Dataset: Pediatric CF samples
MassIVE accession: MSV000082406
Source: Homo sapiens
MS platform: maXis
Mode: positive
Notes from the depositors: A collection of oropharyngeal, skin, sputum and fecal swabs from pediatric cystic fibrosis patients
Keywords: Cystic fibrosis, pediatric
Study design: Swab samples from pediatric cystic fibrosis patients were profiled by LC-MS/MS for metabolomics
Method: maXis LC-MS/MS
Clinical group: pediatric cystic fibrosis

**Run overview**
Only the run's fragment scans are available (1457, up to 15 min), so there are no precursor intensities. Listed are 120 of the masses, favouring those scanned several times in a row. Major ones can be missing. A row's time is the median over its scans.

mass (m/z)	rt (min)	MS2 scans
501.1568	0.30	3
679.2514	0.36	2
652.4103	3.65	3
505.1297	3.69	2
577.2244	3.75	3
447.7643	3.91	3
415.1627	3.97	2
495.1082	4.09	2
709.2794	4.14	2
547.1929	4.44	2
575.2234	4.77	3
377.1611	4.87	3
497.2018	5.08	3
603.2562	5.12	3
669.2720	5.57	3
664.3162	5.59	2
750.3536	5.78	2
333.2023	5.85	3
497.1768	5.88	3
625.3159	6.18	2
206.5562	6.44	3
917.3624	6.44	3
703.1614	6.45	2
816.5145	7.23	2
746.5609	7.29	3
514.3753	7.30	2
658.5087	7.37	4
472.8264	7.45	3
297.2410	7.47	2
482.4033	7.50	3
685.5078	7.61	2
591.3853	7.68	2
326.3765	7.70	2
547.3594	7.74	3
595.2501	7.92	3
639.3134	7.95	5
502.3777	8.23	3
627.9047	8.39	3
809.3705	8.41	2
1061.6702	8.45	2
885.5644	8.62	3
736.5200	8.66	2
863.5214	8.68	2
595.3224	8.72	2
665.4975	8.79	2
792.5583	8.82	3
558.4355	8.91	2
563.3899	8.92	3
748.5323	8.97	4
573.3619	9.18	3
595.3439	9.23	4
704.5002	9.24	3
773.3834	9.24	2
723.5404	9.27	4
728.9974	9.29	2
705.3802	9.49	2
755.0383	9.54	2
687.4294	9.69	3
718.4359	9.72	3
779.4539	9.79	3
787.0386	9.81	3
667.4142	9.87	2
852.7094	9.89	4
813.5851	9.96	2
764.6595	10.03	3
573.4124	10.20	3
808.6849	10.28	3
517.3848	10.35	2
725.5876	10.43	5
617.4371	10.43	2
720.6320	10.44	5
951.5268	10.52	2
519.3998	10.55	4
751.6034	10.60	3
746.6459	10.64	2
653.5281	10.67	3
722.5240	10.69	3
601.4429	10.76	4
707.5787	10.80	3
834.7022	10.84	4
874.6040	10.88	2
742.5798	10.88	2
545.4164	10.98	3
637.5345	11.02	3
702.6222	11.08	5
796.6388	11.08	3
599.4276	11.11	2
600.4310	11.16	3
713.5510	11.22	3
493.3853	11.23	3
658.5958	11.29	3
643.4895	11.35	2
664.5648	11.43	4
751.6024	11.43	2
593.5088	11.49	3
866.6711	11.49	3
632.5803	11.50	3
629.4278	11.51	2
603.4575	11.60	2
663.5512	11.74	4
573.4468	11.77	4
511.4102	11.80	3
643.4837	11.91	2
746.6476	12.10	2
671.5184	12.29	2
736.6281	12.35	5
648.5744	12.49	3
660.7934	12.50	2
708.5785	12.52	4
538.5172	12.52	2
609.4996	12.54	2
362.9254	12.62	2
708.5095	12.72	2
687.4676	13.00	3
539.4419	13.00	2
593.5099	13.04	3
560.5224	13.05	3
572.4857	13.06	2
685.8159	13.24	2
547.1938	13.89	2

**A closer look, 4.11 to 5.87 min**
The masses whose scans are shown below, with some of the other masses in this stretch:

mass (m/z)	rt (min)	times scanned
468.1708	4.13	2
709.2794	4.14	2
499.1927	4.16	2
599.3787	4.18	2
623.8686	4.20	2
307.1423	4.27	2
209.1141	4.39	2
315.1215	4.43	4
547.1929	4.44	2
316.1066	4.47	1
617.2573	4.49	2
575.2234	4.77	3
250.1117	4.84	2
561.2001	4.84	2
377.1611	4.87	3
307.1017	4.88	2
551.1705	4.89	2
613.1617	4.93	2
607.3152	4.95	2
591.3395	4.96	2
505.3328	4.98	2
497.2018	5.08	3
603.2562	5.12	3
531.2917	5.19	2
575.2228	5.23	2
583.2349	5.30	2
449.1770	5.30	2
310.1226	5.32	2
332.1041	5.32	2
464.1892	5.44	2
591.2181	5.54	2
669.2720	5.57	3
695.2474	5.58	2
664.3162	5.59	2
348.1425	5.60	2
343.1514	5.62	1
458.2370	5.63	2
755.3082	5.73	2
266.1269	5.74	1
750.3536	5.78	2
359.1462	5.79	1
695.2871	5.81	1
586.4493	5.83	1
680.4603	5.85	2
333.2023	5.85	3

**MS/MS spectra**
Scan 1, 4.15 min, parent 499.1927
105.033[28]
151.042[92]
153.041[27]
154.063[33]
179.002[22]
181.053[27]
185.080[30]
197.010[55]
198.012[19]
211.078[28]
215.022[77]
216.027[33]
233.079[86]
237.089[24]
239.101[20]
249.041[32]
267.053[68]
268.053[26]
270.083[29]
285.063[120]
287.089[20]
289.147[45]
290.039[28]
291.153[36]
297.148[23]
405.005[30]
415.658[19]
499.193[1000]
Best ion formula, uncertain: C25H32NaO9+. This ion alone may not settle the call.

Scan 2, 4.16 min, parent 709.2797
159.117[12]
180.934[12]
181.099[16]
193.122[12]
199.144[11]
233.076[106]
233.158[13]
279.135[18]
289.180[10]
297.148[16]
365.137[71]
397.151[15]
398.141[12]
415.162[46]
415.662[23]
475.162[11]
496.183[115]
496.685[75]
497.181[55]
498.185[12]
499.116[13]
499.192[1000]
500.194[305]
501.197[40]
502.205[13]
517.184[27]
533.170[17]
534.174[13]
Candidate ion formulas, none certain: C33H45N2O15+ 0.09. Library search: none.

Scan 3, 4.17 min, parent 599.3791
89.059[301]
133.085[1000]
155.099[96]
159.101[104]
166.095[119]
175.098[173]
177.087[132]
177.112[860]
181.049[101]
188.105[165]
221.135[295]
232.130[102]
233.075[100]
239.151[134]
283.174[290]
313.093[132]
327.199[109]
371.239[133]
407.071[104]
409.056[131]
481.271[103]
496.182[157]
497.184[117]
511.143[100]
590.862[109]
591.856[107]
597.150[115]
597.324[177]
Best ion formula, uncertain: C32H55O10+. This scan alone may not settle the call. Confidence 0.79.
Annotated peaks: 327.199 C14H31O8+ | 283.174 C12H27O7+ | 181.049 C9H9O4+ | 177.112 C8H17O4+ | 159.101 C8H15O3+ | 133.085 C6H13O3+ | 89.059 C4H9O2+

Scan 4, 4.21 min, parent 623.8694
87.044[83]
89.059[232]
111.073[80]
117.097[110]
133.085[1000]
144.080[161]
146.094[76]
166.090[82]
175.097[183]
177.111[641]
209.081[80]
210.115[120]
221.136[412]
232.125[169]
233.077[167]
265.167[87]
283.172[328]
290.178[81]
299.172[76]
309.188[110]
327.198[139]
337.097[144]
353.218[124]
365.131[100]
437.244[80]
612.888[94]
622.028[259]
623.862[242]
Small ions: 144.080 C10H10N+, 89.059 C4H9O2+, 87.044 C4H7O2+. Commonly read as 89.059 (polyethylene glycol unit), though other structures fit. Formula: undetermined. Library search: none.

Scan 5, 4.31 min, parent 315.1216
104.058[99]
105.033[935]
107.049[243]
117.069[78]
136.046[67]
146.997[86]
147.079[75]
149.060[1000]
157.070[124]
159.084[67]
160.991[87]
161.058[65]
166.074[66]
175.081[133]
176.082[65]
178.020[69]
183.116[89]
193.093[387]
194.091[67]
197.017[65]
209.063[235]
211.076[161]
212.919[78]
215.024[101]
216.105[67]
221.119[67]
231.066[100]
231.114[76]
Likely Diethylene glycol dibenzoate, O=C(OCCOCCOC(=O)c1ccccc1)c1ccccc1 or a close isomer (C18H18O5, [M+H]+). Confidence 0.75.
Annotated peaks: 183.116 C14H15+ | 161.058 C10H9O2+ | 149.060 C9H9O2+ | 117.069 C9H9+ | 107.049 C7H7O+ | 105.033 C7H5O+
Structure candidates for C18H18O5 [M+H]+, most likely first: Diethylene glycol dibenzoate, O=C(OCCOCCOC(=O)c1ccccc1)c1ccccc1, p=0.43 | something else, p=0.57

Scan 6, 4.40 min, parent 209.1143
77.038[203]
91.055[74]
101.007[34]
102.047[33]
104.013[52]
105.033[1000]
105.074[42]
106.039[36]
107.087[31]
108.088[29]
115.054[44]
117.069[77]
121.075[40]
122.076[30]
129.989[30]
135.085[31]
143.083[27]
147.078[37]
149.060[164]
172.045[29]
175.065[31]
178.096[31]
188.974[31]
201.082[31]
Best ion formula, uncertain: C10H18NaO3+. This scan alone may not settle the call.

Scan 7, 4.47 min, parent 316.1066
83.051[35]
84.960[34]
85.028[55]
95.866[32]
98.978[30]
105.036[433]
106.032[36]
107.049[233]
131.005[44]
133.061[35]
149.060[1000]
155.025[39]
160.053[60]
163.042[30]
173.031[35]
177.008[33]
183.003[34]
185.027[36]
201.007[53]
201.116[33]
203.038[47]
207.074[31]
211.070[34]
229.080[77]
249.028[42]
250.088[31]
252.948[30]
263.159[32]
Small ions: 85.028 C4H5O2+. Formula: undetermined. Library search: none.

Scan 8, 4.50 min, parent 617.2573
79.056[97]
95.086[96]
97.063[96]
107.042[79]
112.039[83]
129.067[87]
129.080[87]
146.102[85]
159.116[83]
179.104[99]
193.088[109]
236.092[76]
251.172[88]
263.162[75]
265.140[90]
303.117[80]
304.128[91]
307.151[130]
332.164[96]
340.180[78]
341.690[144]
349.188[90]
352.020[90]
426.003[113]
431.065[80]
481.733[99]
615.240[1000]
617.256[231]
Best ion formula, uncertain: C30H42NaO12+. This scan alone may not settle the call.

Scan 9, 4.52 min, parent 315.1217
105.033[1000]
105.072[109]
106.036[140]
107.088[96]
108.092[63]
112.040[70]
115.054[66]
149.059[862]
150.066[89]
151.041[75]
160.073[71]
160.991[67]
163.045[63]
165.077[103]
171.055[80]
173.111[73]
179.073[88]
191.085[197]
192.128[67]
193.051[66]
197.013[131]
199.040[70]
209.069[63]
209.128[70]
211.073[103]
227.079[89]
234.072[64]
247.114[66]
Likely Diethylene glycol dibenzoate, O=C(OCCOCCOC(=O)c1ccccc1)c1ccccc1 or a close isomer (C18H18O5, [M+H]+). Confidence 0.75. Class: Benzene and substituted derivatives.
Annotated peaks: 191.085 C15H11+ | 149.059 C9H9O2+ | 115.054 C9H7+ | 105.033 C7H5O+
Structure candidates for C18H18O5 [M+H]+, most likely first: Diethylene glycol dibenzoate, O=C(OCCOCCOC(=O)c1ccccc1)c1ccccc1, p=0.45 | 2-[2-(2-benzoyloxyethoxy)ethyl]benzoic acid, O=C(OCCOCCc1ccccc1C(=O)O)c1ccccc1, p=0.06 | something else, p=0.49

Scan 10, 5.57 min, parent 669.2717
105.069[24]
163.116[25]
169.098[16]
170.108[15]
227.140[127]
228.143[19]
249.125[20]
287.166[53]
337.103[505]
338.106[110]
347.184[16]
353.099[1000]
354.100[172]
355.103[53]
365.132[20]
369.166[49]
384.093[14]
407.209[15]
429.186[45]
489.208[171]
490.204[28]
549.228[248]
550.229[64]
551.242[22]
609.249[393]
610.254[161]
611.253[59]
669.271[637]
Best ion formula, uncertain: C30H46NaO15+. Confidence 0.69.
Annotated peaks: 669.271 precursor | 609.249 C28H42NaO13+ (loss of C2H4O2) | 549.228 C26H38NaO11+ | 489.208 C24H34NaO9+ | 429.186 C22H30NaO7+ | 369.166 C20H26NaO5+ | 227.140 C14H20NaO+

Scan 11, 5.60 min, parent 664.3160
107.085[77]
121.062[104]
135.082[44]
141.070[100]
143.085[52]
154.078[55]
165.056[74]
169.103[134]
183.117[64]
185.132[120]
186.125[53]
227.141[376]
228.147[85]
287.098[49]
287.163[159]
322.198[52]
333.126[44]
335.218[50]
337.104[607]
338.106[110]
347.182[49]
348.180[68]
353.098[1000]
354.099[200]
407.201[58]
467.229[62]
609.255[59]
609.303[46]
Best ion formula, uncertain: C30H50NO15+. This ion alone may not settle the call.

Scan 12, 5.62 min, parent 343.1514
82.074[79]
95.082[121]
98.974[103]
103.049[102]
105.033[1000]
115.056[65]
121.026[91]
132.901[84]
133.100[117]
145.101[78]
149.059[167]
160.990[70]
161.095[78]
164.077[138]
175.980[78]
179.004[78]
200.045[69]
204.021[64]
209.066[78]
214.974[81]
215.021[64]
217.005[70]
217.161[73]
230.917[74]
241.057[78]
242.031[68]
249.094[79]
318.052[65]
[M+H]+ of C20H22O5; a weak lead is Di(propylene glycol) dibenzoate, CC(COCC(C)OC(=O)c1ccccc1)OC(=O)c1ccccc1 or something close to it. This scan alone may not settle the call. Confidence 0.54.
Annotated peaks: 161.095 C11H13O+ | 149.059 C9H9O2+ | 145.101 C11H13+ | 133.100 C10H13+ | 105.033 C7H5O+
Structure candidates for C20H22O5 [M+H]+, most likely first: Di(propylene glycol) dibenzoate, CC(COCC(C)OC(=O)c1ccccc1)OC(=O)c1ccccc1, p=0.37 | 3-(2-benzoyloxypropoxy)propyl benzoate, CC(COCCCOC(=O)c1ccccc1)OC(=O)c1ccccc1, p=0.12 | 2-(2-benzoyloxypropoxy)propyl benzoate, CC(COC(=O)c1ccccc1)OCC(C)OC(=O)c1ccccc1, p=0.07 | something else, p=0.44

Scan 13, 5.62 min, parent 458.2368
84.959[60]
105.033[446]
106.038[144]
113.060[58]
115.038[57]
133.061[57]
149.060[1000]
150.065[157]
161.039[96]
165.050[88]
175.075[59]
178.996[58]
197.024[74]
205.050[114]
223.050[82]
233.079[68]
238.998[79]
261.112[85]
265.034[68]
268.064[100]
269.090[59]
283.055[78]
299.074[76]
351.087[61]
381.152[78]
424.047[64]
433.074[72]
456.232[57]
Best ion formula, uncertain: C22H36NO9+. Confidence 0.58.
Annotated peaks: 381.152 C19H25O8+ | 299.074 C13H15O8+ | 233.079 C13H13O4+ | 205.050 C11H9O4+ | 175.075 C11H11O2+ | 149.060 C9H9O2+ | 115.038 C5H7O3+ | 113.060 C6H9O2+ | 105.033 C7H5O+

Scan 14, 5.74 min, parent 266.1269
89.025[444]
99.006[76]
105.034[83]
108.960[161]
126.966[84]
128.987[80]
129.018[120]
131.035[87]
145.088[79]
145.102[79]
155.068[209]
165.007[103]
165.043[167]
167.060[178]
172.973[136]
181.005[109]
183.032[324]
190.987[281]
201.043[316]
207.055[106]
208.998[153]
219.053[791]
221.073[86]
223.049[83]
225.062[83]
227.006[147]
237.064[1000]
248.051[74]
Formula: undetermined. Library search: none.

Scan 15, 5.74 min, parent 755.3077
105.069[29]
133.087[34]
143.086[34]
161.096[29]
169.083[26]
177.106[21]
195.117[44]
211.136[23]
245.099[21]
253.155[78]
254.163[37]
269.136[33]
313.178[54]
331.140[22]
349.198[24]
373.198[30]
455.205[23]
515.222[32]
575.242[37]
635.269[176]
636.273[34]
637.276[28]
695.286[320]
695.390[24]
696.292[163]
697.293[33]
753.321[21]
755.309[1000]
Best ion formula, uncertain: C34H52NaO17+. Confidence 0.67.
Annotated peaks: 755.309 precursor | 696.292 C32H49NaO15+• | 695.286 C32H48NaO15+ (loss of C2H4O2) | 635.269 C32H43O13+ | 575.242 C28H40NaO11+ | 515.222 C26H36NaO9+ | 455.205 C24H32NaO7+ | 373.198 C20H30NaO5+ | 254.163 C16H23NaO+• | 253.155 C16H22NaO+ | 245.099 C9H18NaO6+ | 195.117 C15H15+ | 169.083 C7H14NaO3+ | 161.096 C11H13O+ | 143.086 C11H11+ | 105.069 C8H9+

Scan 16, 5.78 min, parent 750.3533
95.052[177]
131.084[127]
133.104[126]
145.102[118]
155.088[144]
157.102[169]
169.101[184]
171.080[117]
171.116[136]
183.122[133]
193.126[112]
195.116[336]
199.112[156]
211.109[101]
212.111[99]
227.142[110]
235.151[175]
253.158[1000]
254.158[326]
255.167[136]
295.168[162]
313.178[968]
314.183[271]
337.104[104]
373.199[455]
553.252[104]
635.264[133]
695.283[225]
Best ion formula, uncertain: C34H56NO17+. This ion alone may not settle the call. Confidence 0.75.
Annotated peaks: 553.252 C27H39NO11+• | 373.199 C22H29O5+ | 313.178 C20H25O3+ | 295.168 C20H23O2+ | 253.158 C18H21O+ | 227.142 C16H19O+ | 199.112 C14H15O+ | 195.116 C15H15+ | 171.116 C13H15+ | 171.080 C12H11O+ | 169.101 C13H13+ | 157.102 C12H13+

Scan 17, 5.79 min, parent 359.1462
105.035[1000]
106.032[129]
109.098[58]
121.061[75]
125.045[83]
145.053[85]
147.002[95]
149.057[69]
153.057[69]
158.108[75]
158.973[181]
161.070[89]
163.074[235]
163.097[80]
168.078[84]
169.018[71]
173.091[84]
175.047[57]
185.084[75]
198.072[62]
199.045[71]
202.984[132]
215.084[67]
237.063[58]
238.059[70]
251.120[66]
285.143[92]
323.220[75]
Ion formula C20H23O6+; adduct and structure open. This scan alone may not settle the call. Much of the strong signal is not assigned to this ion.

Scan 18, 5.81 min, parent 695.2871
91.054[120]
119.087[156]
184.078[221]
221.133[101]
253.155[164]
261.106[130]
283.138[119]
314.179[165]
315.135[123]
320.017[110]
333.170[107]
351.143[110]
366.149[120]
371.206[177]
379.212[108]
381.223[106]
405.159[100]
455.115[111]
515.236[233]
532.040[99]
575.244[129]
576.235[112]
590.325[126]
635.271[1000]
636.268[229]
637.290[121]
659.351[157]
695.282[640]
Best ion formula, uncertain: C32H48NaO15+. Confidence 0.83.
Annotated peaks: 695.282 precursor | 635.271 C32H43O13+ | 576.235 C24H41NaO14+• | 575.244 C28H40NaO11+ | 405.159 C14H29O13+ | 381.223 C19H34NaO6+ | 379.212 C21H31O6+ | 371.206 C19H31O7+ | 351.143 C18H23O7+ | 333.170 C19H25O5+ | 320.017 C14H8O9+• | 283.138 C11H23O8+ | 253.155 C16H22NaO+ | 91.054 C7H7+

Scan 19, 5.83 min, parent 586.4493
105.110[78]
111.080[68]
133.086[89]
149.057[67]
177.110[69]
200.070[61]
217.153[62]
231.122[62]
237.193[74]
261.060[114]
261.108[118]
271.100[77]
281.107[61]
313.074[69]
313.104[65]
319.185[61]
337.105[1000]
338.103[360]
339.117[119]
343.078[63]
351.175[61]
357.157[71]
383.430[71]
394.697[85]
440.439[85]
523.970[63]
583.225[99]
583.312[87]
Small ions: 133.086 C6H13O3+, 111.080 C7H11O+. Formula: undetermined. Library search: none.

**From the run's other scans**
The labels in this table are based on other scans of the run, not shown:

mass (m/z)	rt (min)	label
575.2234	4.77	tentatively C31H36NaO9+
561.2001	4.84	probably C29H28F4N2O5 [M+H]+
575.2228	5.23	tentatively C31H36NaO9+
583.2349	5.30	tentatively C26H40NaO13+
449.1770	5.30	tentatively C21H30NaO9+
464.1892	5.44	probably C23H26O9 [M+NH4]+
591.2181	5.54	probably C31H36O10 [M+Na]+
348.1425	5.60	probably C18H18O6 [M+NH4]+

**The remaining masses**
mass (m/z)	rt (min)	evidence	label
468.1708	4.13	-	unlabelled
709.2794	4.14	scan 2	unlabelled
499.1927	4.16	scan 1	tentatively C25H32NaO9+
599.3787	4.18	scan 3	tentatively C32H55O10+
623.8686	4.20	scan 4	unlabelled
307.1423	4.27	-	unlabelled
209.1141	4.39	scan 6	tentatively C10H18NaO3+
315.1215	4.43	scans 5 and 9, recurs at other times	likely Diethylene glycol dibenzoate or an isomer, C18H18O5 [M+H]+, usually a lab contaminant (perhaps background, or a peak's tail)
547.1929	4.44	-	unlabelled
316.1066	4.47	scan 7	unlabelled
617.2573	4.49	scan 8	tentatively C30H42NaO12+
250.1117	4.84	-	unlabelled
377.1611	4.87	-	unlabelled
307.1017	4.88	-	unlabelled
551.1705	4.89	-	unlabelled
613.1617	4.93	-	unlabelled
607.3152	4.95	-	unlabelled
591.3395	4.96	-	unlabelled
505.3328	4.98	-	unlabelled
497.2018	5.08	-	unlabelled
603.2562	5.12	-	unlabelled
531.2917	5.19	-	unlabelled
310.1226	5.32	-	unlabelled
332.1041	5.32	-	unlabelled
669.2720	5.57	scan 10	tentatively C30H46NaO15+
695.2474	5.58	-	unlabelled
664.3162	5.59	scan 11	tentatively C30H50NO15+
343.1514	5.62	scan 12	tentatively Di(propylene glycol) dibenzoate or an isomer, C20H22O5 [M+H]+, usually a lab contaminant
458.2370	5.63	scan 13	tentatively C22H36NO9+
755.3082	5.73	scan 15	tentatively C34H52NaO17+
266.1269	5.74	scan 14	unlabelled
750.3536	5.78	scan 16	tentatively C34H56NO17+
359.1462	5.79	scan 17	probably C20H23O6+ (the spectrum may be mixed)
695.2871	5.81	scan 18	tentatively C32H48NaO15+
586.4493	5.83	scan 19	unlabelled
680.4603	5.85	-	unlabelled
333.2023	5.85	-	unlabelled